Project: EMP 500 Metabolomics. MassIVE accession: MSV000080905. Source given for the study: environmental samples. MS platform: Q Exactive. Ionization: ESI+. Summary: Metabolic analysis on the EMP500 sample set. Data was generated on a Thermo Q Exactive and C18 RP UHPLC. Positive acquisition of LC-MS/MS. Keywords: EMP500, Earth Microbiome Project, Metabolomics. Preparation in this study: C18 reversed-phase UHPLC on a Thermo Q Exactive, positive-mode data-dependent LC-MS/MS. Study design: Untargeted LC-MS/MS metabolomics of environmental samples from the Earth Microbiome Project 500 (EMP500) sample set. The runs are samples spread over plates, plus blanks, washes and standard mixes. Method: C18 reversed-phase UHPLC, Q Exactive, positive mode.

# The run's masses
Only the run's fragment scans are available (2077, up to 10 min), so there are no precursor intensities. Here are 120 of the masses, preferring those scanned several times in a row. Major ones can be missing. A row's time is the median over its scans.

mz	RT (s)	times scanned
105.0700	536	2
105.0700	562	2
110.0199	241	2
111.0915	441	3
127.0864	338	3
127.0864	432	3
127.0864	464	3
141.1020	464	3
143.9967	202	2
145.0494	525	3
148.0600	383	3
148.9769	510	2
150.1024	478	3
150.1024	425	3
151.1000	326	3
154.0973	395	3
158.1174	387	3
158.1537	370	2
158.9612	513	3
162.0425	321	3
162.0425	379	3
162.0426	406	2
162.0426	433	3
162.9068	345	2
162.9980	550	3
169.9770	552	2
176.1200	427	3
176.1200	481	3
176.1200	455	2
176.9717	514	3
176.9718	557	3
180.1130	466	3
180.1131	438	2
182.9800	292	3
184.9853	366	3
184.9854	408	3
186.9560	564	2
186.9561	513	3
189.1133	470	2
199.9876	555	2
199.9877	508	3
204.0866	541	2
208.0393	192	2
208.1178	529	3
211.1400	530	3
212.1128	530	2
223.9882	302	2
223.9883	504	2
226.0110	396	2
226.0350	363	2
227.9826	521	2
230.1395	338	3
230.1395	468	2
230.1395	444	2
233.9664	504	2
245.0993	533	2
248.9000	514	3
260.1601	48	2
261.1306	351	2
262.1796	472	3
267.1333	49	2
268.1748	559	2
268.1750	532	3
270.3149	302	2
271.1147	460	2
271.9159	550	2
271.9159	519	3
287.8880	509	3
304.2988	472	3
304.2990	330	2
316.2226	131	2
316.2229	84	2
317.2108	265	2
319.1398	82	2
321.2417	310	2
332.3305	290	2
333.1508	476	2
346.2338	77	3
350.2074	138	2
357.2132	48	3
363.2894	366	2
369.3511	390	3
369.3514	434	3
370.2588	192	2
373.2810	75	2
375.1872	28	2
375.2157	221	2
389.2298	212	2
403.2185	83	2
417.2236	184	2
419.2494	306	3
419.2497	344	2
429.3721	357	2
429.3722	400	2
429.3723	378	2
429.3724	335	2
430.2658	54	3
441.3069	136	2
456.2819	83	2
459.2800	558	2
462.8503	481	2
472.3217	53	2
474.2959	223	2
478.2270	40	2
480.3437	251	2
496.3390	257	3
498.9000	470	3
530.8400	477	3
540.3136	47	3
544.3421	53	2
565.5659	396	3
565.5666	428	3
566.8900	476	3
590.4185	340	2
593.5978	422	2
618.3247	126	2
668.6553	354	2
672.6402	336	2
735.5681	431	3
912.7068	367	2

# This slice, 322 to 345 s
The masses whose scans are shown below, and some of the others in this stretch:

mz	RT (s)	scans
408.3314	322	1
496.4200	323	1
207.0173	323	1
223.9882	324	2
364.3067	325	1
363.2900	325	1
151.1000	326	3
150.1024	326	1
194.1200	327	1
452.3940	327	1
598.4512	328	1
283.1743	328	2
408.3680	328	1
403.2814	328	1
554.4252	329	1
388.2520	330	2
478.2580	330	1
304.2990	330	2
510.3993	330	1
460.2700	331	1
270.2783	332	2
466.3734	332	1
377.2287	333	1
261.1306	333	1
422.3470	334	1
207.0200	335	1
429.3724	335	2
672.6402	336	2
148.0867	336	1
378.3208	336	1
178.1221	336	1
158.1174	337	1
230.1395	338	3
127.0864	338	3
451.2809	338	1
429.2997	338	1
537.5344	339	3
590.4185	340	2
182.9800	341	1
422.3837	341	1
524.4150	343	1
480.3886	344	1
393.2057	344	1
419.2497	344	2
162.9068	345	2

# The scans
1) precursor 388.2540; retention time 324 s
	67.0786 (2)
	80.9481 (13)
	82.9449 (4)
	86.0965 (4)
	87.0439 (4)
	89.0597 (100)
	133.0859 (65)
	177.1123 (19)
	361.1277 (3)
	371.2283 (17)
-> Likely Octaethylene glycol, OCCOCCOCCOCCOCCOCCOCCOCCO (C16H34O9, [M+NH4]+).
Structure candidates for C16H34O9 [M+NH4]+, most likely first:
Octaethylene glycol, OCCOCCOCCOCCOCCOCCOCCOCCO: 89%
not listed: 11%
Assigned peaks:
89.0597 C4H9O2+ from *CCOCCO
133.0859 C6H13O3+ from *CCOCCOCCO
177.1123 C8H17O4+ from *CCOCCOCCOCCO
371.2283 C16H35O9+ loss of NH3

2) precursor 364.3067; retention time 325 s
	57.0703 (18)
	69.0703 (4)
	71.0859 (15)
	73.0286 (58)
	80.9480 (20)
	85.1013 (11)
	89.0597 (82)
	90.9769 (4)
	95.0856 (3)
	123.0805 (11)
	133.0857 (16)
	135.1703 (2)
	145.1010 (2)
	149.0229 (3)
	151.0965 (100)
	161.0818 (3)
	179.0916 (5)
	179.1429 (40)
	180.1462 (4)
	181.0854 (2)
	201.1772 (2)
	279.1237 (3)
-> [M+NH4]+ of C19H38O5; probably 2-[2-(2-dodecoxyethoxy)ethoxy]ethyl formate, CCCCCCCCCCCCOCCOCCOCCOC=O or a near isomer.
Assigned peaks:
57.0703 C4H9+
71.0859 C5H11+
73.0286 C3H5O2+
85.1013 C6H13+
123.0805 C8H11O+
151.0965 C6H15O4+
179.0916 C7H15O5+ loss of C12H27N
179.1429 C12H19O+

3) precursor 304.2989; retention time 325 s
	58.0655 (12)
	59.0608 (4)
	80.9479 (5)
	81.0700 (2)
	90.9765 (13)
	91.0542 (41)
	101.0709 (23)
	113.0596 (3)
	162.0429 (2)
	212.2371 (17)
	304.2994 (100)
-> [M]+ of C21H38N; probably Benzododecinium, CCCCCCCCCCCC[N+](C)(C)Cc1ccccc1 or a near isomer.
Assigned peaks:
58.0655 C3H8N+
81.0700 C6H9+
91.0542 C7H7+
212.2371 C14H30N+ loss of C7H8
304.2994 precursor

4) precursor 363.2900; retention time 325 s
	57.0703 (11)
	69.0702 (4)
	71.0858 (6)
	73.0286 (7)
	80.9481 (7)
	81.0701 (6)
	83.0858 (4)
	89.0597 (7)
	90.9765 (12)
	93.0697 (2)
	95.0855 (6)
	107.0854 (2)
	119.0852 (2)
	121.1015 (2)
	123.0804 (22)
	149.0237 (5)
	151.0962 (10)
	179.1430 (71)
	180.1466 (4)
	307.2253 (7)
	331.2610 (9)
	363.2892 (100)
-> Tentatively methyl 11-(3,4-dimethyl-5-pentylfuran-2-yl)undec-10-enoate, CCCCCc1oc(C=CCCCCCCCCC(=O)OC)c(C)c1C or a related isomer (C23H38O3, [M+H]+). Likely class: Fatty Acyls.
Structure candidates for C23H38O3 [M+H]+, most likely first:
methyl 11-(3,4-dimethyl-5-pentylfuran-2-yl)undec-10-enoate, CCCCCc1oc(C=CCCCCCCCCC(=O)OC)c(C)c1C: 33%
not listed: 67%
Assigned peaks:
57.0703 C4H9+
69.0702 C5H9+
71.0858 C5H11+
73.0286 C3H5O2+
81.0701 C6H9+
83.0858 C6H11+
95.0855 C7H11+
123.0804 C8H11O+
179.1430 C12H19O+ loss of C11H20O2
307.2253 C19H31O3+ loss of C4H8
363.2892 precursor

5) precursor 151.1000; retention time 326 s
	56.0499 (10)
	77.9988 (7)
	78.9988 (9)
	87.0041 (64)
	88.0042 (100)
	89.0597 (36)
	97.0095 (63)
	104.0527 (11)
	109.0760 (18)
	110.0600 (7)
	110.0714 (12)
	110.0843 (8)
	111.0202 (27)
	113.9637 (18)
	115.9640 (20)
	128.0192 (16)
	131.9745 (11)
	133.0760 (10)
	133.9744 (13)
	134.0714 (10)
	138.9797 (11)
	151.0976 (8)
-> Small ions: 110.0600 C6H8NO+, 56.0499 C3H6N+. No formula scored well. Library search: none.

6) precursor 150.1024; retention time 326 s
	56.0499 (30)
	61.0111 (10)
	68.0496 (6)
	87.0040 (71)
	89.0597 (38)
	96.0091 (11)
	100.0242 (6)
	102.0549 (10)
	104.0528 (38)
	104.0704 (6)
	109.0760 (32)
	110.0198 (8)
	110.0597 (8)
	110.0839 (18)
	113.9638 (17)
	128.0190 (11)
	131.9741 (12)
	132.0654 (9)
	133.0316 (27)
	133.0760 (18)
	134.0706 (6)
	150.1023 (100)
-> Ion formula C8H12N3+; adduct and structure open.

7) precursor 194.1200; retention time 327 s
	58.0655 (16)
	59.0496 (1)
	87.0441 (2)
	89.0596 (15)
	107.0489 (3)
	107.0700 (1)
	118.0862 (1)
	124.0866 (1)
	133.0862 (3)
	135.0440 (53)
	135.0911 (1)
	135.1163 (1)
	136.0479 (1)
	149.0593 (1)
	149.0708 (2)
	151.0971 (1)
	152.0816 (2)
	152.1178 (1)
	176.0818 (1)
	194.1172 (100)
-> C11H16NO2+; most likely C11H15NO2 as [M+H]+. No structure assigned.
Structure candidates for C11H15NO2 [M+H]+, most likely first:
Butyl 4-aminobenzoate, CCCCOC(=O)c1ccc(N)cc1: 20%
pentyl pyridine-4-carboxylate, CCCCCOC(=O)c1ccncc1: 4%
not listed: 76%
Assigned peaks:
58.0655 C3H8N+ loss of C8H8O2
87.0441 C4H7O2+ loss of C7H9N
107.0489 C7H7O+ loss of C4H9NO
135.0440 C8H7O2+ loss of C3H9N
194.1172 precursor

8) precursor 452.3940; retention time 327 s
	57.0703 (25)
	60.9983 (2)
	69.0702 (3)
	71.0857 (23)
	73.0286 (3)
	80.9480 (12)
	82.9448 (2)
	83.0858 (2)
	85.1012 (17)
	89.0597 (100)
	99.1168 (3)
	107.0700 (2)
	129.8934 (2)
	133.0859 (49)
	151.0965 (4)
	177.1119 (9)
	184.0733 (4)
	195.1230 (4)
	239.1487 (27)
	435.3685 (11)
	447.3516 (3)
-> Tentatively CCCCCCCCCCCCCCOCCOCCOCCOCCOCCO or a related isomer (C24H50O6, [M+NH4]+). Likely class: Organooxygen compounds.
Assigned peaks:
57.0703 C4H9+
71.0857 C5H11+
85.1012 C6H13+
239.1487 C10H23O6+
435.3685 C24H51O6+ loss of NH3

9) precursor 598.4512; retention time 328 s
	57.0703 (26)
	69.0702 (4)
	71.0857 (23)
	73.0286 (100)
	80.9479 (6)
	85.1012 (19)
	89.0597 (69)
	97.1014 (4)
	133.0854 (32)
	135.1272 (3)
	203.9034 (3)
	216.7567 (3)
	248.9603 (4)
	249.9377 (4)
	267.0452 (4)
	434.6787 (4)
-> Tentative composition C30H64NO10+.
Structure candidates for C30H60O10 [M+NH4]+, most likely first:
CCCCCCCCCCCCCC(=O)OCCOCCOCCOCCOCCOCCOCCOCCO: 16%
CCCCCCCCCCCCOCCOCCOCCOCCOCCOCCOCCOCCOC(C)=O: 3%
not listed: 81%
Assigned peaks:
57.0703 C4H9+
71.0857 C5H11+
73.0286 C3H5O2+
85.1012 C6H13+
89.0597 C4H9O2+
133.0854 C6H13O3+

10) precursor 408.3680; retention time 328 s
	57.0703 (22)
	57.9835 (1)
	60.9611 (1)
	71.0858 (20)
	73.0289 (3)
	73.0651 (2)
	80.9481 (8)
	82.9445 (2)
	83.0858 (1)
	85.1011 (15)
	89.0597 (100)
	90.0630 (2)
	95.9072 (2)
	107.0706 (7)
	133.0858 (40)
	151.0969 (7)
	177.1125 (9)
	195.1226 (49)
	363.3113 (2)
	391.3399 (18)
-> Tentatively 2-[2-[2-(2-tetradecoxyethoxy)ethoxy]ethoxy]ethanol, CCCCCCCCCCCCCCOCCOCCOCCOCCO or a related isomer (C22H46O5, [M+NH4]+).
Assigned peaks:
57.0703 C4H9+
71.0858 C5H11+
85.1011 C6H13+
107.0706 C4H11O3+
151.0969 C6H15O4+
195.1226 C8H19O5+
391.3399 C22H47O5+ loss of NH3

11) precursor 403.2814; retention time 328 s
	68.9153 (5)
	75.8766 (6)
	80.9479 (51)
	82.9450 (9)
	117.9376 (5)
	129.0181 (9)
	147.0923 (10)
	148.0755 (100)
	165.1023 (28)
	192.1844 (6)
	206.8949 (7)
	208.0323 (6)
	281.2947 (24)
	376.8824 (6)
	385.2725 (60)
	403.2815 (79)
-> Neutral losses: H2O to 385.2725. Small ions: 165.1023 C9H13N2O+, 147.0923 C9H11N2+. No formula scored well. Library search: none.

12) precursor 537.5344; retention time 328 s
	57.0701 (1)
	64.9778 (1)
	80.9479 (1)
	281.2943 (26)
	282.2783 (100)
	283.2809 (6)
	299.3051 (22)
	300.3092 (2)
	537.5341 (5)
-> Tentatively N-[2-(hexadecanoylamino)ethyl]hexadecanamide, CCCCCCCCCCCCCCCC(=O)NCCNC(=O)CCCCCCCCCCCCCCC or a related isomer (C34H68N2O2, [M+H]+). Likely class: Fatty Acyls.
Assigned peaks:
281.2943 C18H37N2+
282.2783 C18H36NO+
299.3051 C18H39N2O+
537.5341 precursor

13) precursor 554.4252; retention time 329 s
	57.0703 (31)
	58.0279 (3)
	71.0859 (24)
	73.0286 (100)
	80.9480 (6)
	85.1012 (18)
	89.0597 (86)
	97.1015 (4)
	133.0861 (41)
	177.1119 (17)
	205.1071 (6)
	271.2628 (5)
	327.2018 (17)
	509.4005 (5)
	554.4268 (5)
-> C28H60NO9+; most likely C28H56O9 as [M+NH4]+. No structure assigned.
Structure candidates for C28H56O9 [M+NH4]+, most likely first:
CCCCCCCCCCCCCC(=O)OCCOCCOCCOCCOCCOCCOCCO: 25%
not listed: 75%
Assigned peaks:
57.0703 C4H9+
71.0859 C5H11+
73.0286 C3H5O2+
85.1012 C6H13+
89.0597 C4H9O2+
133.0861 C6H13O3+
177.1119 C8H17O4+
205.1071 C9H17O5+
271.2628 C17H35O2+
327.2018 C14H31O8+
554.4268 precursor

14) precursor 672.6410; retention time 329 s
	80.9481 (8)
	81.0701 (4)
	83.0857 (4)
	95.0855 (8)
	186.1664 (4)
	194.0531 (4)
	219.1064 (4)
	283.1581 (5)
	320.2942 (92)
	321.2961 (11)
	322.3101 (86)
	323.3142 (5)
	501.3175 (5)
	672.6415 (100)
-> Small ions: 95.0855 C7H11+. Candidate ion formulas, none certain: C41H87NO3P+ 0.19. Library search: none.

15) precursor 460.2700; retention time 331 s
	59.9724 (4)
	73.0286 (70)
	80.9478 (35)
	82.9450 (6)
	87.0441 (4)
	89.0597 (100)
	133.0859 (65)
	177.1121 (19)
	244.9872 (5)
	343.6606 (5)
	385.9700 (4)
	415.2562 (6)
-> Small ions: 133.0859 C6H13O3+, 89.0597 C4H9O2+, 73.0286 C3H5O2+. Candidate ion formulas, none certain: C26H38NO6+ 0.11. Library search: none.

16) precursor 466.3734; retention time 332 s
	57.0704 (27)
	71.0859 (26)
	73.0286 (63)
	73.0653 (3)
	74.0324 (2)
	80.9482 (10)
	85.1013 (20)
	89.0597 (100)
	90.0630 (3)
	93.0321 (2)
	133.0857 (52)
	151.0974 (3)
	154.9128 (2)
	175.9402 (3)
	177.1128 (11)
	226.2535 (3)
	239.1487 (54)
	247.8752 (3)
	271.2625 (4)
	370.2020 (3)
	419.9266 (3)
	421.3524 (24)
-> C24H52NO7+; most likely C24H48O7 as [M+NH4]+. No structure assigned.
Structure candidates for C24H48O7 [M+NH4]+, most likely first:
CCCCCCCCCCCCCC(=O)OCCOCCOCCOCCOCCO: 7%
CCCCCCCCCCCCCOCCOCCOCCOCCOCCOC=O (in silico): 7%
CCCCCCCCCCCCOCCOCCOCCOCCOCCOC(C)=O: 4%
not listed: 82%
Assigned peaks:
57.0704 C4H9+
71.0859 C5H11+
73.0286 C3H5O2+
85.1013 C6H13+
239.1487 C10H23O6+
421.3524 C23H49O6+ loss of CH3NO

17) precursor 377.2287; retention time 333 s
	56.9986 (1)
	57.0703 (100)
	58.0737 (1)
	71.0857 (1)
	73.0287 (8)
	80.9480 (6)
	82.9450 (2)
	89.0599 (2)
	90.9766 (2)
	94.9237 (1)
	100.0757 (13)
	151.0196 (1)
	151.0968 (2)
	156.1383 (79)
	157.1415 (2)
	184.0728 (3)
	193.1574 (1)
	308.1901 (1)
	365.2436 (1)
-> Small ions: 156.1383 C9H18NO+, 100.0757 C5H10NO+, 73.0287 C3H5O2+, 57.0703 C4H9+. Candidate ion formulas, none certain: C17H33N2O7+ 0.13. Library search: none.

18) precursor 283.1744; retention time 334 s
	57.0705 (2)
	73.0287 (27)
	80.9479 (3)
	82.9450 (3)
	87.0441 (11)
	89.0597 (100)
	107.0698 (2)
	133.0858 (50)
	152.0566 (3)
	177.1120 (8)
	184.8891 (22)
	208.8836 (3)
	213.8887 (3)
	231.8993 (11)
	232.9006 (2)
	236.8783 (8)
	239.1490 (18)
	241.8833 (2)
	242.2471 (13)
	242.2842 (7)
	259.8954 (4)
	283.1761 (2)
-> [M+H]+ of C12H26O7; best candidate, uncertain: Hexaethylene glycol, OCCOCCOCCOCCOCCOCCO. Likely class: Organooxygen compounds.
Structure candidates for C12H26O7 [M+H]+, most likely first:
Hexaethylene glycol, OCCOCCOCCOCCOCCOCCO: 59%
not listed: 41%
Assigned peaks:
73.0287 C3H5O2+
87.0441 C4H7O2+
89.0597 C4H9O2+ loss of C8H18O5
133.0858 C6H13O3+ loss of C6H14O4
177.1120 C8H17O4+ loss of C4H10O3
239.1490 C10H23O6+ loss of C2H4O
283.1761 precursor

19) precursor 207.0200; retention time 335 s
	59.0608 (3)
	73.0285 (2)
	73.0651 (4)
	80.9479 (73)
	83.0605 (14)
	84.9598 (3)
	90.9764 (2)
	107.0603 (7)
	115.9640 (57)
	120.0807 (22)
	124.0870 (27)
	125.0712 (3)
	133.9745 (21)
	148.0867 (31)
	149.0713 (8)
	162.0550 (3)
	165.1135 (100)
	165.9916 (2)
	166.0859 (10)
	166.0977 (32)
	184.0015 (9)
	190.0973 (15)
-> No formula scored well. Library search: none.

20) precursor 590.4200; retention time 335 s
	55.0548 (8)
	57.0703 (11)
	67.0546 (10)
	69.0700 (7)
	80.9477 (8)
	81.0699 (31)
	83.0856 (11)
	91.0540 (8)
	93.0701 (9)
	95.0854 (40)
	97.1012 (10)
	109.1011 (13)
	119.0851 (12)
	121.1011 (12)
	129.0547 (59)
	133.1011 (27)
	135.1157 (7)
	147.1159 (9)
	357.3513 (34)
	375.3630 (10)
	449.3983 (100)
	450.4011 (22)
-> Tentative composition C31H61NO7P+. Likely class: Glycerophospholipids.
Assigned peaks:
55.0548 C4H7+
57.0703 C4H9+
67.0546 C5H7+
69.0700 C5H9+
81.0699 C6H9+
83.0856 C6H11+
91.0540 C7H7+
93.0701 C7H9+
95.0854 C7H11+
97.1012 C7H13+
109.1011 C8H13+
119.0851 C9H11+
121.1011 C9H13+
129.0547 C6H9O3+
133.1011 C10H13+
147.1159 C11H15+
357.3513 C26H45+
375.3630 C26H47O+
449.3983 C29H53O3+ loss of C2H8NO4P

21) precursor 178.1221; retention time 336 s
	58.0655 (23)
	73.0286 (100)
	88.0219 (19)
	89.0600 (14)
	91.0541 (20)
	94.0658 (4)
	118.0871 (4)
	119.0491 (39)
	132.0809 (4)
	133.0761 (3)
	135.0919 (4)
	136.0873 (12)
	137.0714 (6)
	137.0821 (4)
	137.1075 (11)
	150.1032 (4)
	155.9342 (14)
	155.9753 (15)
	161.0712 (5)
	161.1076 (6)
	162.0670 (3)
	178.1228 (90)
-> Ion formula C11H16NO+; adduct and structure open.

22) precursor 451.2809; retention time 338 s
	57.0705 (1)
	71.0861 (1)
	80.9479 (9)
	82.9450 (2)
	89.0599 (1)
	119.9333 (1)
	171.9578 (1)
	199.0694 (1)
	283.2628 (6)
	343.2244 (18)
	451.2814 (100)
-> Tentatively CCCCCCCCC=CCCCCCCCC(=O)OCC(O)COP(=O)(O)OC or a related isomer (C22H43O7P, [M+H]+). Likely class: Glycerophospholipids. A better scan would help confirm this.
Assigned peaks:
57.0705 C4H9+
71.0861 C5H11+
89.0599 C4H9O2+
283.2628 C18H35O2+ loss of C4H9O5P
343.2244 C15H36O6P+ loss of C7H8O
451.2814 precursor

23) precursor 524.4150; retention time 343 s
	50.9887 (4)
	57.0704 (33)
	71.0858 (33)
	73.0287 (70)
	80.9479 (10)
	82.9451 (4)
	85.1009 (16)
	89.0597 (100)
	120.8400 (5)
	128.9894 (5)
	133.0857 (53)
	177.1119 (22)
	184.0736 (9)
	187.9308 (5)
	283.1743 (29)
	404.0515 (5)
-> C27H58NO8+; most likely C27H54O8 as [M+NH4]+. No structure assigned. Likely class: Carboxylic acids and derivatives.
Structure candidates for C27H54O8 [M+NH4]+, most likely first:
CCCCCCCCCCCCCCOCCOCCOCCOCCOCCOCCOC=O (in silico): 14%
not listed: 86%
Assigned peaks:
57.0704 C4H9+
71.0858 C5H11+
73.0287 C3H5O2+
85.1009 C6H13+
283.1743 C12H27O7+

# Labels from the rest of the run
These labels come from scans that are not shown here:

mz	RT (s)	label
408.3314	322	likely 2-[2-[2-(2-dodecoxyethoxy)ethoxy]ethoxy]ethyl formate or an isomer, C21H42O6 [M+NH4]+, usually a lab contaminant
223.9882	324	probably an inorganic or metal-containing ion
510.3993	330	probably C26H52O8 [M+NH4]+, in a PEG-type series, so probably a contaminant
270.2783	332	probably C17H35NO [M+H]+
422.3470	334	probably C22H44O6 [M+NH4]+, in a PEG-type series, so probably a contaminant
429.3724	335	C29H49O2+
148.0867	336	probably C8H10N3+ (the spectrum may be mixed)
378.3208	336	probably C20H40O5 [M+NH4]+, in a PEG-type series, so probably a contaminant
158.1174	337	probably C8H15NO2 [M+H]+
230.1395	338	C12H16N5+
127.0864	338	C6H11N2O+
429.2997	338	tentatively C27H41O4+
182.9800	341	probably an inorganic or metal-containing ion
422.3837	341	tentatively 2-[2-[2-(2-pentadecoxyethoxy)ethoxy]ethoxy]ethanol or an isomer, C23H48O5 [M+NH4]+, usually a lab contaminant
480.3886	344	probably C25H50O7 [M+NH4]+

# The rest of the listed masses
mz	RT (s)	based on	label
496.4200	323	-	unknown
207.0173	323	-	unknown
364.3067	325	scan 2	likely 2-[2-(2-dodecoxyethoxy)ethoxy]ethyl formate or an isomer, C19H38O5 [M+NH4]+, usually a lab contaminant
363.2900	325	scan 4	tentatively methyl 11-(3,4-dimethyl-5-pentylfuran-2-yl)undec-10-enoate or an isomer, C23H38O3 [M+H]+
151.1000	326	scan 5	unknown
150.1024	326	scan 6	probably C8H12N3+
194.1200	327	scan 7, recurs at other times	probably C11H15NO2 [M+H]+ (perhaps background, or a peak's tail)
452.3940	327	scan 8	tentatively CCCCCCCCCCCCCCOCCOCCOCCOCCOCCO or an isomer, C24H50O6 [M+NH4]+, usually a lab contaminant
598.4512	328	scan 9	tentatively C30H64NO10+, in a PEG-type series, so probably a contaminant
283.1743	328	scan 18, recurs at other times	tentatively Hexaethylene glycol, C12H26O7 [M+H]+, usually a lab contaminant (perhaps background, or a peak's tail)
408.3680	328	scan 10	tentatively 2-[2-[2-(2-tetradecoxyethoxy)ethoxy]ethoxy]ethanol or an isomer, C22H46O5 [M+NH4]+, usually a lab contaminant
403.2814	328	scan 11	unknown
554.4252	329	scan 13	probably C28H56O9 [M+NH4]+, in a PEG-type series, so probably a contaminant
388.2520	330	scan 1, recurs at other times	likely Octaethylene glycol, C16H34O9 [M+NH4]+, usually a lab contaminant (perhaps background, or a peak's tail)
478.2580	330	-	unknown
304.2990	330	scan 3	likely Benzododecinium or an isomer, C21H38N [M]+, usually a lab contaminant
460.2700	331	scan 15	unknown
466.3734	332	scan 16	probably C24H48O7 [M+NH4]+, in a PEG-type series, so probably a contaminant
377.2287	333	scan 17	unknown
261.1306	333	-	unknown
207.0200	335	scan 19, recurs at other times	unknown (perhaps background, or a peak's tail)
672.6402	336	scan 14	unknown
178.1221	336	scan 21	probably C11H16NO+
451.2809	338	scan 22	tentatively CCCCCCCCC=CCCCCCCCC(=O)OCC(O)COP(=O)(O)OC or an isomer, C22H43O7P [M+H]+
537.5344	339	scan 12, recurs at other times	tentatively N-[2-(hexadecanoylamino)ethyl]hexadecanamide or an isomer, C34H68N2O2 [M+H]+, usually a lab contaminant (perhaps background, or a peak's tail)
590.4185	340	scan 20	tentatively C31H61NO7P+
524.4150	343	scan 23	probably C27H54O8 [M+NH4]+
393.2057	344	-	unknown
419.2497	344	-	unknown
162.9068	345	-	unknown